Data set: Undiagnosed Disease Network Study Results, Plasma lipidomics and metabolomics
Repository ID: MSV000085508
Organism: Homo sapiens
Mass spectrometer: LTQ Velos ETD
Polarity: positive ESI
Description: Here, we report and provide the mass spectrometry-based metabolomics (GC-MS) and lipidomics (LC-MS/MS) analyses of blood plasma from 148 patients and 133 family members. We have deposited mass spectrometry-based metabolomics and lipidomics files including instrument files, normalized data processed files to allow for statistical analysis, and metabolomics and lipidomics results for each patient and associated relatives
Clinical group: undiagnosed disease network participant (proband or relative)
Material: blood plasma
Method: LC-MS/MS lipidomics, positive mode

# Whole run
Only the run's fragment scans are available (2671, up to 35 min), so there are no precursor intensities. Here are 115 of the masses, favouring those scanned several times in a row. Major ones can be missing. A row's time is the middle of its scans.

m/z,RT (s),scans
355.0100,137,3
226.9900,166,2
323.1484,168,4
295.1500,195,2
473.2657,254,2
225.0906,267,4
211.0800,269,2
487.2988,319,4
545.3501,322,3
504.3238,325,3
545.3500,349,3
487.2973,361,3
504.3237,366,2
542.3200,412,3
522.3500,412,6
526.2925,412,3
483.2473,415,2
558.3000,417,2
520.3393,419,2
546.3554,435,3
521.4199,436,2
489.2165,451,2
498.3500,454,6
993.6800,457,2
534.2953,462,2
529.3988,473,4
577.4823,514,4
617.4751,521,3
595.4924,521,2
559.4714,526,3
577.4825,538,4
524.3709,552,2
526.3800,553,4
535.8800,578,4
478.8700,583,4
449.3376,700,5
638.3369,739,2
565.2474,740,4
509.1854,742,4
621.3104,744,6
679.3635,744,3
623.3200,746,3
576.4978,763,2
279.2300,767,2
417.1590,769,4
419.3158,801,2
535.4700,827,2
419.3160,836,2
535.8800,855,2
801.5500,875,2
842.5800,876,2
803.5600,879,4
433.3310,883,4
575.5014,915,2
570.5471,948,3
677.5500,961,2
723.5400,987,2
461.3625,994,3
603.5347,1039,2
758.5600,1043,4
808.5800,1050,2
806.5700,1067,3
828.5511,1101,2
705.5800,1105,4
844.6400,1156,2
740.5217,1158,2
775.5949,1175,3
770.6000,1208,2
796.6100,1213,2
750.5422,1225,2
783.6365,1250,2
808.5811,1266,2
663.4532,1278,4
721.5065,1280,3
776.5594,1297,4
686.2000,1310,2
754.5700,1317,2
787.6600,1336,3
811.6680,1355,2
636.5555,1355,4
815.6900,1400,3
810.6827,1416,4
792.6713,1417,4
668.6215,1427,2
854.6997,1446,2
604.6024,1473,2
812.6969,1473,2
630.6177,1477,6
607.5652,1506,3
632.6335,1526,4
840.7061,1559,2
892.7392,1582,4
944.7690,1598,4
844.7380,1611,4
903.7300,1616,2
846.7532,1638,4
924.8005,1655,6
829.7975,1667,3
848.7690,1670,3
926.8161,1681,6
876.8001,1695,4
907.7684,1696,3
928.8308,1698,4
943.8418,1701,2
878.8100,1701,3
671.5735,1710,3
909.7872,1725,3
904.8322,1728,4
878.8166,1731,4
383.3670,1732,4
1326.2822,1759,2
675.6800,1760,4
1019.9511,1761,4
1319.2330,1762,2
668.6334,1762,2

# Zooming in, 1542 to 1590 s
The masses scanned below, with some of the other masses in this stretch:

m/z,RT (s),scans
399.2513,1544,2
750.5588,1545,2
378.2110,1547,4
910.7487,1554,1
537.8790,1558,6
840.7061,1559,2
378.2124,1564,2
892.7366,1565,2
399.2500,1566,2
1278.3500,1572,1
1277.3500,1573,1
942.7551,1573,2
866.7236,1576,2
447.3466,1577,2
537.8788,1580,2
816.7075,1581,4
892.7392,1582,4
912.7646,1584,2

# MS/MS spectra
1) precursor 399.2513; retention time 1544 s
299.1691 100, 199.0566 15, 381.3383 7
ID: Composition C18H40O7P+; not identified further. This scan alone may not settle the call. Much of the strong signal is not assigned to this ion.

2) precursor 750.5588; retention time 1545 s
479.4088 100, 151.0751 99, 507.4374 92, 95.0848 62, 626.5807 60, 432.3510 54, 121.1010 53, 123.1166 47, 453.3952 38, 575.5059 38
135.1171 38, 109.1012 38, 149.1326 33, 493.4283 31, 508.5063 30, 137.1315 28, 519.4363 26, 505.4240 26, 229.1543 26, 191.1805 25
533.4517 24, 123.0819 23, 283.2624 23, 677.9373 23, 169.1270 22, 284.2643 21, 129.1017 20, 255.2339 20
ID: Fragments with one fitting formula: 149.1326 C11H17+, 135.1171 C10H15+, 123.1166 C9H15+, 121.1010 C9H13+, 109.1012 C8H13+. Formula: undetermined. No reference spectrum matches.

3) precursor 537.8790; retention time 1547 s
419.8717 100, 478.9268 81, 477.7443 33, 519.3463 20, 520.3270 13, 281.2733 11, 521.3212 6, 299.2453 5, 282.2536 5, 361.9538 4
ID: Reads as inorganic or metal-containing ion. Estimated probability 0.80.

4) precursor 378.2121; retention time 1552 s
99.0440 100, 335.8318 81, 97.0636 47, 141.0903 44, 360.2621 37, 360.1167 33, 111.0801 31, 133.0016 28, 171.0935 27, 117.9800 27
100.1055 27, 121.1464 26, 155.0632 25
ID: Ion formula probably C17H32NO8+. This spectrum alone may not be enough to confirm it.

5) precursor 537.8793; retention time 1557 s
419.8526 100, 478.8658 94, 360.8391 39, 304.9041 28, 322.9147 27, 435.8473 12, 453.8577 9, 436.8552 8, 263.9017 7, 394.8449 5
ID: Reads as inorganic or metal-containing ion. Estimated probability 0.80.

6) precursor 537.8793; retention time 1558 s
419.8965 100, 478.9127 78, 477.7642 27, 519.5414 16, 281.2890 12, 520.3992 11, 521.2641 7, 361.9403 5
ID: Reads as inorganic or metal-containing ion. This scan alone may not settle the call. Estimated probability 0.78.

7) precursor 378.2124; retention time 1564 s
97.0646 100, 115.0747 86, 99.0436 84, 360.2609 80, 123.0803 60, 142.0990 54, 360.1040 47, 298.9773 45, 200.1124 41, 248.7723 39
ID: Ion formula probably C17H32NO8+. This spectrum alone may not be enough to confirm it. Estimated probability 0.51.
Assigned peaks: 123.0803 = C8H11O+; 115.0747 = C6H11O2+; 99.0436 = C5H7O2+; 97.0646 = C6H9O+

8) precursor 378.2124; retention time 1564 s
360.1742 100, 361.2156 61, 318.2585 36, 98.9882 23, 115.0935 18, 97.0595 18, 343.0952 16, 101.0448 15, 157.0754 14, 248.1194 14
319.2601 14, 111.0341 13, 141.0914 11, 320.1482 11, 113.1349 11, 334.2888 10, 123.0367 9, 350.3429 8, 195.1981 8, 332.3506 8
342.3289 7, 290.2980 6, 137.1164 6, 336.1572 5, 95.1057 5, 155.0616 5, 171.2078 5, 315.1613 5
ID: Fragments with one fitting formula: 157.0754 C10H9N2+, 141.0914 C8H13O2+. Formula: undetermined. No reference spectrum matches.

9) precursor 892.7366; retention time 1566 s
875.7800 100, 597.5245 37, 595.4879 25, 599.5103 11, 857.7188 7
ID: Ion formula probably C57H98NO6+. Much of the strong signal is not assigned to this ion.

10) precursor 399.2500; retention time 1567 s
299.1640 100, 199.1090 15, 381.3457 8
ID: Composition C18H40O7P+; not identified further. This scan alone may not settle the call.

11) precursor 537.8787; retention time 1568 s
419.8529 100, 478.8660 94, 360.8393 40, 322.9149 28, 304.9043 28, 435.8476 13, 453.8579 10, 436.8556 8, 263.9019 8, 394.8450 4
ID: Reads as inorganic or metal-containing ion. Estimated probability 0.80.

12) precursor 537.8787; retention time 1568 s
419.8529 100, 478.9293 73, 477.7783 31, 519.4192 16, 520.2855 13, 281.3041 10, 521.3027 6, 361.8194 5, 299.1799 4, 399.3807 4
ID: Reads as inorganic or metal-containing ion. Estimated probability 0.80.

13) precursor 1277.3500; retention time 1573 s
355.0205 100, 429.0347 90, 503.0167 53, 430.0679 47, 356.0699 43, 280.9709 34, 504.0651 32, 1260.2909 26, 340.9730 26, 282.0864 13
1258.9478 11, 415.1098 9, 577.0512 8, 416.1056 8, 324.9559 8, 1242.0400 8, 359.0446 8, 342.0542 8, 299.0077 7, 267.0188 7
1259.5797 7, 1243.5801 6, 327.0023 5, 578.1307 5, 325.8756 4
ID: Reads as siloxane background ion. This scan alone may not settle the call. Estimated probability 0.93.

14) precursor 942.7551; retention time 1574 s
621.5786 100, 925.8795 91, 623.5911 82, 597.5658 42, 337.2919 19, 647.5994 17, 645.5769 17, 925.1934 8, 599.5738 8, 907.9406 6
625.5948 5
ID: Ion formula probably C61H100NO6+. This scan alone may not settle the call.

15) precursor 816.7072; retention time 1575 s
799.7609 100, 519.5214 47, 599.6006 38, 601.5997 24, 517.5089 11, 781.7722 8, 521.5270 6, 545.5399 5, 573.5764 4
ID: Ion formula probably C51H94NO6+. This scan alone may not settle the call.

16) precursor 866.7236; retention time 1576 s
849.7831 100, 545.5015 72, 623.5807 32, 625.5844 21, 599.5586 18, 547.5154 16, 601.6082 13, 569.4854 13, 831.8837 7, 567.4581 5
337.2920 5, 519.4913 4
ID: Ion formula probably C55H96NO6+.

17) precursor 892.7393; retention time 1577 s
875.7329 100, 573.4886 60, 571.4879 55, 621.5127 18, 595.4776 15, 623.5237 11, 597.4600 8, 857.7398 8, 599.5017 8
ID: Ion formula probably C57H98NO6+. Estimated probability 0.68.
Assigned peaks: 875.7329 = C57H97NO5+•; 623.5237 = C38H71O6+; 621.5127 = C41H67NO3+•; 599.5017 = C39H67O4+; 573.4886 = C37H65O4+; 571.4879 = C41H63O+

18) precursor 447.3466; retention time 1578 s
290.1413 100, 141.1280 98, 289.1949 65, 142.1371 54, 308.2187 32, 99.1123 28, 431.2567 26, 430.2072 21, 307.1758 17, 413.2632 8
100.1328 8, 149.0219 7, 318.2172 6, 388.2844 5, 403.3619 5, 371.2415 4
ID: Ion formula probably C28H47O4+. Much of the strong signal is not assigned to this ion.

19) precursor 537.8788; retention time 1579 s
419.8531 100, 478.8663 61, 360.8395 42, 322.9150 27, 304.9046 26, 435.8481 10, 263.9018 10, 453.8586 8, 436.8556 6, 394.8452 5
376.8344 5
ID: Reads as inorganic or metal-containing ion. Estimated probability 0.80.

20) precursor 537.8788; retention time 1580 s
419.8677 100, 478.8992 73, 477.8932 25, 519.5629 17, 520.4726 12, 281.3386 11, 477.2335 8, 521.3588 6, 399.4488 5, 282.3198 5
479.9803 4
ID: Reads as inorganic or metal-containing ion. Estimated probability 0.65.

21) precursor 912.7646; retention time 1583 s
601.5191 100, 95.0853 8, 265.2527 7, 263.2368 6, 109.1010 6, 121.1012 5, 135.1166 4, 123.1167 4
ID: Ion formula probably C57H102NO7+.
Assigned peaks: 601.5191 = C39H69O4+; 265.2527 = C18H33O+; 263.2368 = C18H31O+; 135.1166 = C10H15+; 123.1167 = C9H15+; 121.1012 = C9H13+; 109.1010 = C8H13+; 95.0853 = C7H11+

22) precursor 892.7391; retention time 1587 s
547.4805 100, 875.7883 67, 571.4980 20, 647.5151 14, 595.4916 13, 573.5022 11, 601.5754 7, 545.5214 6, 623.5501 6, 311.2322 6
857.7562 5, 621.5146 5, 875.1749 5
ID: Ion formula probably C57H98NO6+. Estimated probability 0.89.
Assigned peaks: 601.5754 = C37H77O5+; 595.4916 = C36H67O6+; 573.5022 = C41H65O+

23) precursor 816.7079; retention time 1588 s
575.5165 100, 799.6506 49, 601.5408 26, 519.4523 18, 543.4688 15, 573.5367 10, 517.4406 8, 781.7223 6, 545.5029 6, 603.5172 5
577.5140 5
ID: Ion formula probably C51H94NO6+.

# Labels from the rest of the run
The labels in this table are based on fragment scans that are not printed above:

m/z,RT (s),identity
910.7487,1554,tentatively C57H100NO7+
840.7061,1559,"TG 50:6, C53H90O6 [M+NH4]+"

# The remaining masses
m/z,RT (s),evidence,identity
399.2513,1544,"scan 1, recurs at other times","probably C18H40O7P+ (the spectrum may be mixed) (perhaps background, or a peak's tail)"
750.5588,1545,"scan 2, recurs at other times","unlabelled (perhaps background, or a peak's tail)"
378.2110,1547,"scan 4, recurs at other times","tentatively C17H32NO8+ (perhaps background, or a peak's tail)"
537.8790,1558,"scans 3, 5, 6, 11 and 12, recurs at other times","probably an inorganic or metal-containing ion (perhaps background, or a peak's tail)"
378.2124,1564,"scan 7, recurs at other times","tentatively C17H32NO8+ (perhaps background, or a peak's tail)"
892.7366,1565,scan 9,tentatively C57H98NO6+ (the spectrum may be mixed)
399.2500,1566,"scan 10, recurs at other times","probably C18H40O7P+ (perhaps background, or a peak's tail)"
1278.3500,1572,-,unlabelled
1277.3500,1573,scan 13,probably a siloxane background ion
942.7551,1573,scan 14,tentatively C61H100NO6+
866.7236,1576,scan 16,tentatively C55H96NO6+
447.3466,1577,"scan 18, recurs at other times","tentatively C28H47O4+ (the spectrum may be mixed) (perhaps background, or a peak's tail)"
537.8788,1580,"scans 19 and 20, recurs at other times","probably an inorganic or metal-containing ion (perhaps background, or a peak's tail)"
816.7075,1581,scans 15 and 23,tentatively C51H94NO6+
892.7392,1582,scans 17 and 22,tentatively C57H98NO6+
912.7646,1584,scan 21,tentatively C57H102NO7+